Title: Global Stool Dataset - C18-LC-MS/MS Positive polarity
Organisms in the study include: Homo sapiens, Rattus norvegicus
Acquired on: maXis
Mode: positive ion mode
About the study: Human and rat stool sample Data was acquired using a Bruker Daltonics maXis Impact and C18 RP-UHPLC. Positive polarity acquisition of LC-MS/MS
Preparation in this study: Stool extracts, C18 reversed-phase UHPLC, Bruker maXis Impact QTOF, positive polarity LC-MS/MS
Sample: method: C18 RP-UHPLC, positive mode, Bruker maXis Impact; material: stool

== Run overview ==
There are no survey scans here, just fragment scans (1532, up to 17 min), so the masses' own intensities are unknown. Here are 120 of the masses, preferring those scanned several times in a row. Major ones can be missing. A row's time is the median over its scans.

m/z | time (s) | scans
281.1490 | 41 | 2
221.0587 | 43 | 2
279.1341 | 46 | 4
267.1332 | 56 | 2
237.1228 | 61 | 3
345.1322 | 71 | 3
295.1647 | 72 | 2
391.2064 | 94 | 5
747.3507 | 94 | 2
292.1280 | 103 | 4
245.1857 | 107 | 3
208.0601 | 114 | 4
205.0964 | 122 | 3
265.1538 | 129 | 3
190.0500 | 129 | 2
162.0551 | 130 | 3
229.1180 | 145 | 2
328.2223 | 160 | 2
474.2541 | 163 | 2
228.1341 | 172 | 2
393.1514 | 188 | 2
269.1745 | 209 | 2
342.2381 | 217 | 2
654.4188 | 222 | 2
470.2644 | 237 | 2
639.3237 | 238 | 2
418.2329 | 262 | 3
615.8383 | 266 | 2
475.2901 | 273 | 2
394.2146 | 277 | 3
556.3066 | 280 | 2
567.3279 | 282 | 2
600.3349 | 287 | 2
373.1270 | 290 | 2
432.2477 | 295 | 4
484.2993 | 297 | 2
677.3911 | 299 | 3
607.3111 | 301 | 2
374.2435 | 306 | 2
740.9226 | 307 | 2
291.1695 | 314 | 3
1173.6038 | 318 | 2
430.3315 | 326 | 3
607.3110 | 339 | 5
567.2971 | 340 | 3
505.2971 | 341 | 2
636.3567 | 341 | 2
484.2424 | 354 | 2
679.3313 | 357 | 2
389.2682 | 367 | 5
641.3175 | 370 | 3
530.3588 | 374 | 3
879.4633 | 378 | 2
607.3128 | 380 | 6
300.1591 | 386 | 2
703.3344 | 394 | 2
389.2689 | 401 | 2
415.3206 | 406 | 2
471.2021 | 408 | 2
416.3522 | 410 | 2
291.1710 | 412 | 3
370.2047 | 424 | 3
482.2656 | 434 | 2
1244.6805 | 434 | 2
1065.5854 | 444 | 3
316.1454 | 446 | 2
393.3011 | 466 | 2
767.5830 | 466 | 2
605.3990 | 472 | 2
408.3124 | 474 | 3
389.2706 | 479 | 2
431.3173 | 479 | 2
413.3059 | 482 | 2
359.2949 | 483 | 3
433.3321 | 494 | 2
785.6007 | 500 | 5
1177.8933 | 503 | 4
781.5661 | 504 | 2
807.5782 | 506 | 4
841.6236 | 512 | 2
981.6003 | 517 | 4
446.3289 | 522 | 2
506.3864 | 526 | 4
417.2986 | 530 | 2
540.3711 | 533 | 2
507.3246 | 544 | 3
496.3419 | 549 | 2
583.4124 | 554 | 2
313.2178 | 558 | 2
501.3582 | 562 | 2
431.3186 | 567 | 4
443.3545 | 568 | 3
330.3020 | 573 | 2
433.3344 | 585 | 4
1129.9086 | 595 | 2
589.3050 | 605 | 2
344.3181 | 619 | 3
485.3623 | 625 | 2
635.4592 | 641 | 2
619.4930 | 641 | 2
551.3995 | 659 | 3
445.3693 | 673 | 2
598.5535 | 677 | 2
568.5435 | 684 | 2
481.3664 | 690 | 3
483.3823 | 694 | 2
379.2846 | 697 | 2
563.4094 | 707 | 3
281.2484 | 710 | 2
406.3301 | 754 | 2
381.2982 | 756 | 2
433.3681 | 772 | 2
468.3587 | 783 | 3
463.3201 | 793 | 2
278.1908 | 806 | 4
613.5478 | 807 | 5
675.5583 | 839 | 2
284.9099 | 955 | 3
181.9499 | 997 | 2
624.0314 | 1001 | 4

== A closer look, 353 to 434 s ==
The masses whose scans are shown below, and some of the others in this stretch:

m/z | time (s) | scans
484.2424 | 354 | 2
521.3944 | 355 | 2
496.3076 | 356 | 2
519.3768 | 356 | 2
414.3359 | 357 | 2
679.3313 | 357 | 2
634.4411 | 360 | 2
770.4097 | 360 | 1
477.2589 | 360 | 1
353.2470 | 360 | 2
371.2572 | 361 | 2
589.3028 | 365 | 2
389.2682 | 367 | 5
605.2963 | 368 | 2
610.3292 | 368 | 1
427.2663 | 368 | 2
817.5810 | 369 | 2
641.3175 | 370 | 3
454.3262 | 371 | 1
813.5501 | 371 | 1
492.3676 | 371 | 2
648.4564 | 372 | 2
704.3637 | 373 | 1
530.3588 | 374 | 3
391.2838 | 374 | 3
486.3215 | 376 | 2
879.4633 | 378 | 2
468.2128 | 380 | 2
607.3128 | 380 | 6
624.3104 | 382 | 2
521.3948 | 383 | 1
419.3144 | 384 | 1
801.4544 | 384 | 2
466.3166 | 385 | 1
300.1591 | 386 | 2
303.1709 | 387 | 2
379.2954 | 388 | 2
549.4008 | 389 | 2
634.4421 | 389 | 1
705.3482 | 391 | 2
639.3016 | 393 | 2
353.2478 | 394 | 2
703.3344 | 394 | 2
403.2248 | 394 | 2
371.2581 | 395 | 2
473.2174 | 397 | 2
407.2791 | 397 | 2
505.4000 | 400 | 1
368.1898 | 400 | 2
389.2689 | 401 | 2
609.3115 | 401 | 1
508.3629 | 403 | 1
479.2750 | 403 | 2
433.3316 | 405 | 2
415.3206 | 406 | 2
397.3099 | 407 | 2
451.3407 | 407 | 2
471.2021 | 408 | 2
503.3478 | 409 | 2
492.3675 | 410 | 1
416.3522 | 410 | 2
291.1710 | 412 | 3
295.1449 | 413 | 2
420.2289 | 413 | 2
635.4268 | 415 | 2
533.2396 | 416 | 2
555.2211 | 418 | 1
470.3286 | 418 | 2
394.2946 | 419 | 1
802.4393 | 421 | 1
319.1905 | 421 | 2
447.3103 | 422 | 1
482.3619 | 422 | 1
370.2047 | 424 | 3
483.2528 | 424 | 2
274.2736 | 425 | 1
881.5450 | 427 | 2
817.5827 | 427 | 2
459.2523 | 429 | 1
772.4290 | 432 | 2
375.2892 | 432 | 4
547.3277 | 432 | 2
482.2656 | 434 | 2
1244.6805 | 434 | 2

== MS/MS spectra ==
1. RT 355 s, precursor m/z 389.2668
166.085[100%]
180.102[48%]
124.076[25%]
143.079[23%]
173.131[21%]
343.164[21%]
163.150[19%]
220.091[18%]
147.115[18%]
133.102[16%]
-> Best ion formula, uncertain: C24H37O4+. A better scan would help confirm this. Much of the strong signal is not assigned to this ion.

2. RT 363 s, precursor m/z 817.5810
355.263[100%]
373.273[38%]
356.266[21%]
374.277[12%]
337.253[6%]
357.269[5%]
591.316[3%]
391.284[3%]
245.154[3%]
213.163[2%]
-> Best ion formula, uncertain: C48H81O10+.
Annotated peaks: 337.253: C24H33O+; 355.263: C24H35O2+; 373.273: C24H37O3+

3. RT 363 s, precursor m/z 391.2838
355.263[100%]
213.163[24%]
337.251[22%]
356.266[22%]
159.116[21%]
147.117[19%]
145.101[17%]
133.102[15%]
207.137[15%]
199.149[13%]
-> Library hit: cholic acid; C24H40O5; [M+H-H2O]+; CC(CCC(=O)O)C1CCC2C3C(O)CC4CC(O)CCC4(C)C3CC(O)C12C. Compound class: Steroids and steroid derivatives.
Annotated peaks: 133.102: C10H13+; 145.101: C11H13+; 147.117: C11H15+; 159.116: C12H15+; 199.149: C15H19+; 207.137: C13H19O2+; 213.163: C16H21+; 337.251: C24H33O+; 355.263: C24H35O2+

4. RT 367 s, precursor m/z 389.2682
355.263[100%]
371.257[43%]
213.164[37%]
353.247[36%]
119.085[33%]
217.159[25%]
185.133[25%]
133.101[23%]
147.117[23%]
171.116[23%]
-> Level 3: related to the [M+H-H2O]+ ion of 3a,4b,7a-trihydroxy-5b-cholanoic acid, CC(CCC(=O)O)C1CCC2C3C(O)CC4C(O)C(O)CCC4(C)C3CCC12C, with -H2 (-2.0157 Da). That gives C24H37O4+. The scaffold is a hypothesis.
Annotated peaks: 119.085: C9H11+; 133.101: C10H13+; 147.117: C11H15+; 171.116: C13H15+; 185.133: C14H17+; 213.164: C16H21+; 353.247: C24H33O2+; 371.257: C24H35O3+

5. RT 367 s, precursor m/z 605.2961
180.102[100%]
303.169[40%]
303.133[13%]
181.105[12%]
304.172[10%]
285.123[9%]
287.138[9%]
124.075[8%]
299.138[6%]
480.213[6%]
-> C33H41N4O7+; most likely C33H40N4O7 as [M+H]+. No structure assigned.
Annotated peaks: 124.075: C7H10NO+; 180.102: C10H14NO2+

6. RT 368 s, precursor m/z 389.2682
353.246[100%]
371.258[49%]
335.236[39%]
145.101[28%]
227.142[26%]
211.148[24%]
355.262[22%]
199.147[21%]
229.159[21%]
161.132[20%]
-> The ion is C24H37O4+. Class: Steroids and steroid derivatives.
Annotated peaks: 145.101: C11H13+; 161.132: C12H17+; 199.147: C15H19+; 211.148: C16H19+; 227.142: C16H19O+; 229.159: C16H21O+; 335.236: C24H31O+; 353.246: C24H33O2+; 371.258: C24H35O3+

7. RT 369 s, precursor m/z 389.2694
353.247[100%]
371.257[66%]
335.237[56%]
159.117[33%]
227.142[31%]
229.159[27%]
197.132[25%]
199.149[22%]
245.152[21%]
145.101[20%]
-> The ion is C24H37O4+. Class: Steroids and steroid derivatives.
Annotated peaks: 145.101: C11H13+; 159.117: C12H15+; 197.132: C15H17+; 199.149: C15H19+; 227.142: C16H19O+; 229.159: C16H21O+; 245.152: C16H21O2+; 335.237: C24H31O+; 353.247: C24H33O2+; 371.257: C24H35O3+

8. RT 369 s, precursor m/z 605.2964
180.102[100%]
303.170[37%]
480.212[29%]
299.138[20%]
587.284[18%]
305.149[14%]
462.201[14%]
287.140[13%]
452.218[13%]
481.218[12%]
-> C33H41N4O7+; most likely C33H40N4O7 as [M+H]+. No structure assigned. Class: Tetrapyrroles and derivatives.
Annotated peaks: 180.102: C10H14NO2+; 287.140: C16H19N2O3+; 303.170: C17H23N2O3+; 462.201: C26H28N3O5+; 587.284: C33H39N4O6+

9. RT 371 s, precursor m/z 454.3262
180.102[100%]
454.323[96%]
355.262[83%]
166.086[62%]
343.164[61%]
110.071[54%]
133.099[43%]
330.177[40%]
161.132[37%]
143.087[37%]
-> No formula scored well. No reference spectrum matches.

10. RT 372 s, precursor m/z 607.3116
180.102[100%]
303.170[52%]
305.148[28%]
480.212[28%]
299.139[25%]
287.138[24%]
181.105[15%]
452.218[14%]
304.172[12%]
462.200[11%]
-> Best ion formula, uncertain: C33H43N4O7+. Class: Tetrapyrroles and derivatives.
Annotated peaks: 180.102: C10H14NO2+; 299.139: C17H19N2O3+; 303.170: C17H23N2O3+; 462.200: C26H28N3O5+

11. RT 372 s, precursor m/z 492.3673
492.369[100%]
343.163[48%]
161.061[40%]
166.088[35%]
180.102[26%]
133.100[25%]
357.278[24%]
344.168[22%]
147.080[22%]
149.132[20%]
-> Best ion formula, uncertain: C29H50NO5+. A better scan would help confirm this.
Annotated peaks: 133.100: C10H13+; 147.080: C10H11O+; 149.132: C11H17+; 161.061: C10H9O2+; 166.088: C9H12NO2+; 180.102: C10H14NO2+; 357.278: C24H37O2+; 492.369: C29H50NO5+ precursor

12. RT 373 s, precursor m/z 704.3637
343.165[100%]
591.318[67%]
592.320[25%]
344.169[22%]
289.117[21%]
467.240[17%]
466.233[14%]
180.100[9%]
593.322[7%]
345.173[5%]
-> Tentative formulas, best first: C44H50NO7+, score 0.10; C37H54NO12+, score 0.08. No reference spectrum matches.

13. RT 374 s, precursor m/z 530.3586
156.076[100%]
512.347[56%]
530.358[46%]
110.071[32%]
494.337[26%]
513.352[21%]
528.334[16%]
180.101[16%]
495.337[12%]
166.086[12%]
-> Tentatively His-DCA, CC(CCC(=O)NC(Cc1cnc[nH]1)C(=O)O)C1CCC2C3CCC4CC(O)CCC4(C)C3CC(O)C12C or a related isomer (C30H47N3O5, [M+H]+).
Annotated peaks: 110.071: C5H8N3+; 156.076: C6H10N3O2+; 166.086: C9H12NO2+; 180.101: C10H14NO2+; 494.337: C30H44N3O3+; 512.347: C30H46N3O4+; 530.358: C30H48N3O5+ precursor

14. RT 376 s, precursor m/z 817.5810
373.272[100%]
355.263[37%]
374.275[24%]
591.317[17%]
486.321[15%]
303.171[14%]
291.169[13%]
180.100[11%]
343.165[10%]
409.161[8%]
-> Best ion formula, uncertain: C48H81O10+.
Annotated peaks: 303.171: C22H23O+; 355.263: C24H35O2+; 373.272: C24H37O3+; 591.317: C32H47O10+

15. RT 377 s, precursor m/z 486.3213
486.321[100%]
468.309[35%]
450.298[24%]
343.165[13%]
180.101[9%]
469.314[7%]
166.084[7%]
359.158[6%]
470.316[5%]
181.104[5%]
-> Best ion formula, uncertain: C29H44NO5+. A better scan would help confirm this.
Candidates for C29H43NO5 [M+H]+, with the chance of each: Scyphostatin, CCC(C)C=C(C)CC(C)CC(C)C=CC=CC=CC(=O)NC(CO)CC1(O)C(=O)C=CC2OC21, p=0.09; Delaminomycin C, CCC(O)C(C)C=CC=CC(O)CC1C=CC2CC(C)CC(C)C2C1(C)C(O)=C1C(=O)CNC1=O, p=0.07; other, p=0.84
Annotated peaks: 180.101: C10H14NO2+; 450.298: C29H40NO3+; 468.309: C29H42NO4+; 486.321: C29H44NO5+ precursor

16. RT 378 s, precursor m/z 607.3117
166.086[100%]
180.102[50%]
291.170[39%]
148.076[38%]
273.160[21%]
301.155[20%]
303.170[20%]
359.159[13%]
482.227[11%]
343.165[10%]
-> C33H43N4O7+; most likely C33H42N4O7 as [M+H]+. No structure assigned.
Annotated peaks: 148.076: C9H10NO+; 166.086: C9H12NO2+; 180.102: C10H14NO2+; 273.160: C16H21N2O2+; 291.170: C16H23N2O3+

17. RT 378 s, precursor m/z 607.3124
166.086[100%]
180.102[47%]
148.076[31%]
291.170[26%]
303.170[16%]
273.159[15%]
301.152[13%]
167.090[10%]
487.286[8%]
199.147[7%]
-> C33H43N4O7+; most likely C33H42N4O7 as [M+H]+. No structure assigned. Class: Tetrapyrroles and derivatives.
Annotated peaks: 148.076: C9H10NO+; 166.086: C9H12NO2+; 180.102: C10H14NO2+; 199.147: C15H19+; 291.170: C16H23N2O3+

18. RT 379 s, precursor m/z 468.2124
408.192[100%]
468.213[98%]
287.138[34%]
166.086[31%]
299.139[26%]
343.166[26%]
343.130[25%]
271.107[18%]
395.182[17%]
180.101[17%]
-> Best ion formula, uncertain: C25H30N3O6+. A better scan would help confirm this.
Annotated peaks: 166.086: C9H12NO2+; 180.101: C10H14NO2+; 271.107: C15H15N2O3+; 287.138: C16H19N2O3+; 299.139: C17H19N2O3+; 395.182: C24H27O5+; 408.192: C23H26N3O4+; 468.213: C25H30N3O6+ precursor

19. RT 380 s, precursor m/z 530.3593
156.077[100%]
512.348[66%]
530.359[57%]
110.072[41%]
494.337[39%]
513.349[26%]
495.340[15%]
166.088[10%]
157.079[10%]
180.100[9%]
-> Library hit: His-DCA; C30H47N3O5; [M+H]+; CC(CCC(=O)NC(Cc1c[nH]cn1)C(=O)O)C1CCC2C3CCC4CC(O)CCC4(C)C3CC(O)C12C. Alternative with the same formula: His-CDCA (CC(CCC(=O)NC(Cc1c[nH]cn1)C(=O)O)C1CCC2C3C(O)CC4CC(O)CCC4(C)C3CCC12C).
Annotated peaks: 110.072: C5H8N3+; 156.077: C6H10N3O2+; 494.337: C30H44N3O3+; 512.348: C30H46N3O4+; 530.359: C30H48N3O5+ precursor

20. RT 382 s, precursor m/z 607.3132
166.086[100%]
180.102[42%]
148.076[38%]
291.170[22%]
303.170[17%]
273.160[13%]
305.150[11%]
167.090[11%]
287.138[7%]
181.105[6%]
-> C33H43N4O7+; most likely C33H42N4O7 as [M+H]+. No structure assigned. Class: Tetrapyrroles and derivatives.
Annotated peaks: 148.076: C9H10NO+; 166.086: C9H12NO2+; 180.102: C10H14NO2+; 273.160: C16H21N2O2+; 291.170: C16H23N2O3+; 303.170: C17H23N2O3+

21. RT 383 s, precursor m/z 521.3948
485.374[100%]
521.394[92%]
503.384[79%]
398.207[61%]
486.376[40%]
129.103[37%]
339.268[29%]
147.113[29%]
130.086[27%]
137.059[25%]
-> The ion is C30H53N2O5+. Class: Steroids and steroid derivatives.
Candidates for C30H52N2O5 [M+H]+, with the chance of each: Lys-CDCA, CC(CCC(=O)NC(CCCCN)C(=O)O)C1CCC2C3C(O)CC4CC(O)CCC4(C)C3CCC12C, p=0.10; Lys-DCA, CC(CCC(=O)NC(CCCCN)C(=O)O)C1CCC2C3CCC4CC(O)CCC4(C)C3CC(O)C12C, p=0.08; CC(CCC(=O)NCCCCC(N)C(=O)O)C1CCC2C3C(O)CC4CC(O)CCC4(C)C3CCC12C (in silico), p=0.05; other, p=0.77
Annotated peaks: 129.103: C6H13N2O+; 130.086: C6H12NO2+; 137.059: C8H9O2+; 147.113: C6H15N2O2+; 339.268: C19H35N2O3+; 485.374: C30H49N2O3+; 503.384: C30H51N2O4+; 521.394: C30H53N2O5+ precursor

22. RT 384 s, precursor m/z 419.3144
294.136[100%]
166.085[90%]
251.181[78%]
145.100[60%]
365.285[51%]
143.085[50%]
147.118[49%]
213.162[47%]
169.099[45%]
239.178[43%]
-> Best ion formula, uncertain: C26H43O4+.
Annotated peaks: 143.085: C11H11+; 145.100: C11H13+; 147.118: C11H15+; 169.099: C13H13+; 213.162: C16H21+; 365.285: C26H37O+

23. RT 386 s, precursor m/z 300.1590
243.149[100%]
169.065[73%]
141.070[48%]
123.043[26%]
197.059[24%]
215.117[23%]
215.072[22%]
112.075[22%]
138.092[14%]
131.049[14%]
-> Best ion formula, uncertain: C18H22NO3+.
Annotated peaks: 112.075: C6H10NO+; 123.043: C7H7O2+; 131.049: C9H7O+; 138.092: C8H12NO+; 141.070: C11H9+; 169.065: C12H9O+; 197.059: C13H9O2+; 215.072: C13H11O3+

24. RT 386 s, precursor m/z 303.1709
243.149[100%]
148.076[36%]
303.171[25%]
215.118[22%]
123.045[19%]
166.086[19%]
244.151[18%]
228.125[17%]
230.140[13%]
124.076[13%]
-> Tentatively CCC1=C(C)C(=O)NC1=Cc1[nH]c(C)c(CCC(=O)O)c1C or a related isomer (C17H22N2O3, [M+H]+).
Candidates for C17H22N2O3 [M+H]+, with the chance of each: CCC1=C(C)C(=O)NC1=Cc1[nH]c(C)c(CCC(=O)O)c1C, p=0.20; CCC1=C(CC)C(=Cc2[nH]cc(CCC(=O)O)c2C)NC1=O, p=0.04; CCC1=C(C)C(=O)NC1=Cc1cc(C)c(CCCC(=O)O)[nH]1, p=0.03; other, p=0.73
Annotated peaks: 123.045: C7H7O2+; 124.076: C7H10NO+; 148.076: C9H10NO+; 166.086: C9H12NO2+; 215.118: C13H15N2O+; 243.149: C15H19N2O+; 303.171: C17H23N2O3+ precursor

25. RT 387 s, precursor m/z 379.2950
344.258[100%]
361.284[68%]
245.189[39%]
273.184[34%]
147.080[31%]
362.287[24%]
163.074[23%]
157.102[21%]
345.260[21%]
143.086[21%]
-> C22H39N2O3+; most likely C22H38N2O3 as [M+H]+. No structure assigned.
Annotated peaks: 143.086: C11H11+; 147.080: C10H11O+; 157.102: C12H13+; 163.074: C10H11O2+; 245.189: C17H25O+; 344.258: C22H34NO2+; 361.284: C22H37N2O2+

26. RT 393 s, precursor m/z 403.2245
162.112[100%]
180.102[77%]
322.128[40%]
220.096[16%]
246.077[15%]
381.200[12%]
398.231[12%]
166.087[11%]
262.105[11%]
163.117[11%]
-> Tentative formulas, best first: C22H31N2O5+, score 0.16. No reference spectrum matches.

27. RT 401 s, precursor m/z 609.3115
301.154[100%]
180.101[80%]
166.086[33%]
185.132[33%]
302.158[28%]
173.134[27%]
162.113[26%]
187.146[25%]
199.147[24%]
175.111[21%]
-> Best ion formula, uncertain: C33H45N4O5S+. This ion alone may not settle the call.
Annotated peaks: 162.113: C7H16NO3+; 166.086: C9H12NO2+; 173.134: C13H17+; 175.111: C12H15O+; 180.101: C10H14NO2+; 185.132: C14H17+; 199.147: C15H19+

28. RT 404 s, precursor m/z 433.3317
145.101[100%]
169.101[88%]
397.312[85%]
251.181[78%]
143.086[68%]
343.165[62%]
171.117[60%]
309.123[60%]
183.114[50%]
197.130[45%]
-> The ion is C27H45O4+. Class: Steroids and steroid derivatives.
Candidates for C27H46O5 [M+H-H2O]+, with the chance of each: Anhydroscymnol, CC(CCC1OCC1CO)C1CCC2C3C(O)CC4CC(O)CCC4(C)C3CC(O)C12C, p=0.21; other, p=0.79
Annotated peaks: 143.086: C11H11+; 145.101: C11H13+; 169.101: C13H13+; 171.117: C13H15+; 197.130: C15H17+; 397.312: C27H41O2+

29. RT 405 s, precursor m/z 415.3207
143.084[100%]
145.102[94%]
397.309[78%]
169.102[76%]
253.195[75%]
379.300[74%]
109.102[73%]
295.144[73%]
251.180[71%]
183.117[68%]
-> The ion is C27H43O3+.
Annotated peaks: 109.102: C8H13+; 143.084: C11H11+; 145.102: C11H13+; 169.102: C13H13+; 183.117: C14H15+; 253.195: C19H25+; 379.300: C27H39O+; 397.309: C27H41O2+

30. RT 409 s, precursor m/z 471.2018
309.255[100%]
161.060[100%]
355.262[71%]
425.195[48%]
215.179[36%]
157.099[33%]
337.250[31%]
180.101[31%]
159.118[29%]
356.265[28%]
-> Best ion formula, uncertain: C26H31O8+.
Annotated peaks: 157.099: C12H13+; 159.118: C12H15+; 161.060: C10H9O2+; 215.179: C16H23+; 425.195: C25H29O6+

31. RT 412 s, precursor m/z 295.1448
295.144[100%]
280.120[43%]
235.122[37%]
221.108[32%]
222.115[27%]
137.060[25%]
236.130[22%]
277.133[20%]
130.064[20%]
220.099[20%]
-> The ion is C18H19N2O2+. Class: Indoles and derivatives.
Annotated peaks: 130.064: C9H8N+; 137.060: C8H9O2+; 221.108: C15H13N2+; 235.122: C16H15N2+; 277.133: C18H17N2O+; 295.144: C18H19N2O2+ precursor

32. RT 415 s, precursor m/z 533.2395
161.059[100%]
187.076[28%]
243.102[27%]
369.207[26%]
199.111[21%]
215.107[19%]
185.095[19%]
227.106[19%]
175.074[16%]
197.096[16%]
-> Tentatively Nomilinic acid, CC(=O)OC(CC(=O)O)C1(C)C(C(C)(C)O)CC(=O)C2(C)C1CCC1(C)C(c3ccoc3)OC(=O)C3OC312 or a related isomer (C28H36O10, [M+H]+).
Candidates for C28H36O10 [M+H]+, with the chance of each: Nomilinic acid, CC(=O)OC(CC(=O)O)C1(C)C(C(C)(C)O)CC(=O)C2(C)C1CCC1(C)C(c3ccoc3)OC(=O)C3OC312, p=0.35; CC(=O)OC(C)(C)C1C(=O)CC2(C)C(CCC3(C)C(c4ccoc4)OC(=O)C4OC432)C1(C)C(O)CC(=O)O, p=0.06; CC(=O)OC1CC2C(C)(C)OC(=O)CC(O)C2(C)C2C(O)CC3(C)C(c4ccoc4)OC(=O)C4OC43C12C, p=0.05; other, p=0.54
Annotated peaks: 161.059: C10H9O2+; 175.074: C11H11O2+; 185.095: C13H13O+; 187.076: C12H11O2+; 197.096: C14H13O+; 199.111: C14H15O+; 215.107: C14H15O2+; 227.106: C15H15O2+; 243.102: C15H15O3+; 369.207: C23H29O4+

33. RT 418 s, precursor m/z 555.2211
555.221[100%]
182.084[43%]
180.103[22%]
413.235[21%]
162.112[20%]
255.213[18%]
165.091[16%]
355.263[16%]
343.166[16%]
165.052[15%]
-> Appears at about the same time as scan 32, and the two masses fit one molecule, C28H36O10, as [M+H]+ there and [M+Na]+ here. That would make the ion C28H36NaO10+.

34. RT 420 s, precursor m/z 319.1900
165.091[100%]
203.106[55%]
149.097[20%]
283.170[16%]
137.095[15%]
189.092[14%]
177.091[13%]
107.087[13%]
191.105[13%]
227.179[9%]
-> C19H27O4+; most likely C19H26O4 as [M+H]+. No structure assigned.
Annotated peaks: 107.087: C8H11+; 137.095: C9H13O+; 149.097: C10H13O+; 165.091: C10H13O2+; 177.091: C11H13O2+; 189.092: C12H13O2+; 191.105: C12H15O2+; 203.106: C13H15O2+; 227.179: C17H23+; 283.170: C19H23O2+

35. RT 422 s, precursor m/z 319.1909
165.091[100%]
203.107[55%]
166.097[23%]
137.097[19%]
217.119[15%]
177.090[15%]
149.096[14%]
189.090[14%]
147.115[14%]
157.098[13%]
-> C19H27O4+; most likely C19H26O4 as [M+H]+. No structure assigned.
Annotated peaks: 137.097: C9H13O+; 149.096: C10H13O+; 165.091: C10H13O2+; 177.090: C11H13O2+; 189.090: C12H13O2+; 203.107: C13H15O2+

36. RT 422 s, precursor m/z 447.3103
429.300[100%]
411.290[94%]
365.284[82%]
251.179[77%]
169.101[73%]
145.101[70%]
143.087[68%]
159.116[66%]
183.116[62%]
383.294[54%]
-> Best ion formula, uncertain: C27H43O5+.
Annotated peaks: 143.087: C11H11+; 145.101: C11H13+; 159.116: C12H15+; 169.101: C13H13+; 183.116: C14H15+; 365.284: C26H37O+; 383.294: C26H39O2+; 411.290: C27H39O3+; 429.300: C27H41O4+

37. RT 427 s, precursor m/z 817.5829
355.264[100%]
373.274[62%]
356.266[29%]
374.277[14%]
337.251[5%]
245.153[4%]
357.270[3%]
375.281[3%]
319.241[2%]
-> Best ion formula, uncertain: C48H81O10+.
Annotated peaks: 337.251: C24H33O+; 355.264: C24H35O2+; 373.274: C24H37O3+

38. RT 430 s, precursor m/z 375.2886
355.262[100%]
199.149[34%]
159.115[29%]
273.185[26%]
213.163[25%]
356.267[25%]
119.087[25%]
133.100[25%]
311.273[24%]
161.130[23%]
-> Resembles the [M+H-2H2O]+ spectrum of cholic acid (CC(CCC(=O)O)C1CCC2C3C(O)CC4CC(O)CCC4(C)C3CC(O)C12C, m/z 373.2737); the precursor differs by +H2. Ion formula C24H39O3+. Most simply two more hydrogens (a reduced form), position undetermined. Treat the relationship as a lead only.
Annotated peaks: 119.087: C9H11+; 133.100: C10H13+; 159.115: C12H15+; 199.149: C15H19+; 213.163: C16H21+; 273.185: C18H25O2+

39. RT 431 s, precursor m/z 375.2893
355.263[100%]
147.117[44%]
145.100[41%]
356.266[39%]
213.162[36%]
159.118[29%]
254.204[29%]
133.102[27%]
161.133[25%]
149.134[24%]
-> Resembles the [M+H-H2O]+ spectrum of 1,3,12-Trihydroxycholan-24-oic acid (CC(CCC(=O)O)C1CCC2C3CCC4CC(O)CC(O)C4(C)C3CC(O)C12C, m/z 391.2843); the precursor differs by -O. Ion formula C24H39O3+. The scaffold is a hypothesis.
Annotated peaks: 133.102: C10H13+; 145.100: C11H13+; 147.117: C11H15+; 149.134: C11H17+; 159.118: C12H15+; 161.133: C12H17+; 213.162: C16H21+

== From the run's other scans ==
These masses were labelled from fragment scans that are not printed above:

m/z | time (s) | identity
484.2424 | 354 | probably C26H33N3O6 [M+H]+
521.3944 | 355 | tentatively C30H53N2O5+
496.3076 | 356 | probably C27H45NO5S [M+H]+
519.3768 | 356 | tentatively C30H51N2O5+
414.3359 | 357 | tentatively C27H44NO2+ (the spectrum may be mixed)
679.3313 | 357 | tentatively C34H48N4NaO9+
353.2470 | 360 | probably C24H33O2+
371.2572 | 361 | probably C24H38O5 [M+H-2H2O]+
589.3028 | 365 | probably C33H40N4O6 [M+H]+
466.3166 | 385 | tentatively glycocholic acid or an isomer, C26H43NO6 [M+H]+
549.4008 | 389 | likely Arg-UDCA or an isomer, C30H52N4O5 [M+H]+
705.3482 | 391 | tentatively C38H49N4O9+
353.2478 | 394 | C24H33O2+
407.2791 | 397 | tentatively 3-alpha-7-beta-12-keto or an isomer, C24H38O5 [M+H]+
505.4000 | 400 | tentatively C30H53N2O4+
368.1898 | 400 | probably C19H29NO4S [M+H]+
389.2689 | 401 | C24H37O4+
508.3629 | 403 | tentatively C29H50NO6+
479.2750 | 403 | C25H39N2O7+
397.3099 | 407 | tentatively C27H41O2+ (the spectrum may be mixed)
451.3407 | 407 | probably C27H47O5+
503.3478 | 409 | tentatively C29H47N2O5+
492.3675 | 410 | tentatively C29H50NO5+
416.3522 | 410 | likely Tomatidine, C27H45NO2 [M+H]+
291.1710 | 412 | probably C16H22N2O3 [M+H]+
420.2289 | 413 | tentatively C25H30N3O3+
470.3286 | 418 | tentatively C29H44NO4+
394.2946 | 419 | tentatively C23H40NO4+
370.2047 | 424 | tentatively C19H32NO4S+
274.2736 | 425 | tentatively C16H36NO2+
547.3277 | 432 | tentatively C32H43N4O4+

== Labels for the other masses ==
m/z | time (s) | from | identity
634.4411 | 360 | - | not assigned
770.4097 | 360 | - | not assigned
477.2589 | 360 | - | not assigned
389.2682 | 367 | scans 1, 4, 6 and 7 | tentatively C24H37O4+ (the spectrum may be mixed)
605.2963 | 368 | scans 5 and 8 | probably C33H40N4O7 [M+H]+
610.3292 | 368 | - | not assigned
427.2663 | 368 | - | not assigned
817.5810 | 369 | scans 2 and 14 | tentatively C48H81O10+
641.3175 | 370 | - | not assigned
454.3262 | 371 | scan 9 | not assigned
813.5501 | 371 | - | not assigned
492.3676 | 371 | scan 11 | tentatively C29H50NO5+
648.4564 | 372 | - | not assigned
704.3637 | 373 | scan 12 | not assigned
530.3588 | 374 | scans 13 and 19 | putatively His-DCA or an isomer, C30H47N3O5 [M+H]+
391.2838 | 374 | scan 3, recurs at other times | putatively cholic acid, C24H40O5 [M+H-H2O]+ (perhaps background, or a peak's tail)
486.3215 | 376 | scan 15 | tentatively C29H44NO5+
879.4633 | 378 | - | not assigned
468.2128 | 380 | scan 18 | tentatively C25H30N3O6+
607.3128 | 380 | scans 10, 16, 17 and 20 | probably C33H42N4O7 [M+H]+
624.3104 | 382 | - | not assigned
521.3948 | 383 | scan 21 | C30H53N2O5+
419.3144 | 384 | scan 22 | tentatively C26H43O4+
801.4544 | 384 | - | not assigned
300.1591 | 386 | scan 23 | tentatively C18H22NO3+
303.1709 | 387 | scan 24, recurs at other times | tentatively CCC1=C(C)C(=O)NC1=Cc1[nH]c(C)c(CCC(=O)O)c1C or an isomer, C17H22N2O3 [M+H]+ (perhaps background, or a peak's tail)
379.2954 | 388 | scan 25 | probably C22H38N2O3 [M+H]+
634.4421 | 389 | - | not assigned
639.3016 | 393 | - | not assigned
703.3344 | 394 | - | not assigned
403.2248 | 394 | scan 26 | not assigned
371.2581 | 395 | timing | probably [M+H-2H2O]+ of the molecule that gives 407.2791 (tentatively 3-alpha-7-beta-12-keto or an isomer)
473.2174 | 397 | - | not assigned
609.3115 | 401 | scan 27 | tentatively C33H45N4O5S+
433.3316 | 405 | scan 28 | C27H45O4+
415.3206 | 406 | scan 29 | C27H43O3+
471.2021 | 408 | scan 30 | tentatively C26H31O8+
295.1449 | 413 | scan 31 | C18H19N2O2+
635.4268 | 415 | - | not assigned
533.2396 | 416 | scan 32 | tentatively Nomilinic acid or an isomer, C28H36O10 [M+H]+
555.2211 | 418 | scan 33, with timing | probably [M+Na]+ of the molecule that gives 533.2396 (tentatively Nomilinic acid or an isomer)
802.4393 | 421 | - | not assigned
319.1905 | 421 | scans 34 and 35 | probably C19H26O4 [M+H]+
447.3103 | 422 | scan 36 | tentatively C27H43O5+
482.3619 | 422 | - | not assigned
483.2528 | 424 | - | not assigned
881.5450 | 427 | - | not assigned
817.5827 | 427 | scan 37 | tentatively C48H81O10+
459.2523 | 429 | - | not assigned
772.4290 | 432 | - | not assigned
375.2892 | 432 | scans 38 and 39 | C24H39O3+
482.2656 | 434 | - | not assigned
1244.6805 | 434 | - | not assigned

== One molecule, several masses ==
- At 397 s, 2 masses probably come from one molecule, tentatively 3-alpha-7-beta-12-keto or an isomer (C24H38O5): 407.2791 [M+H]+ and 371.2581 [M+H-2H2O]+.
- At 416 s, 2 masses probably come from one molecule, tentatively Nomilinic acid or an isomer (C28H36O10): 533.2396 [M+H]+ and 555.2211 [M+Na]+.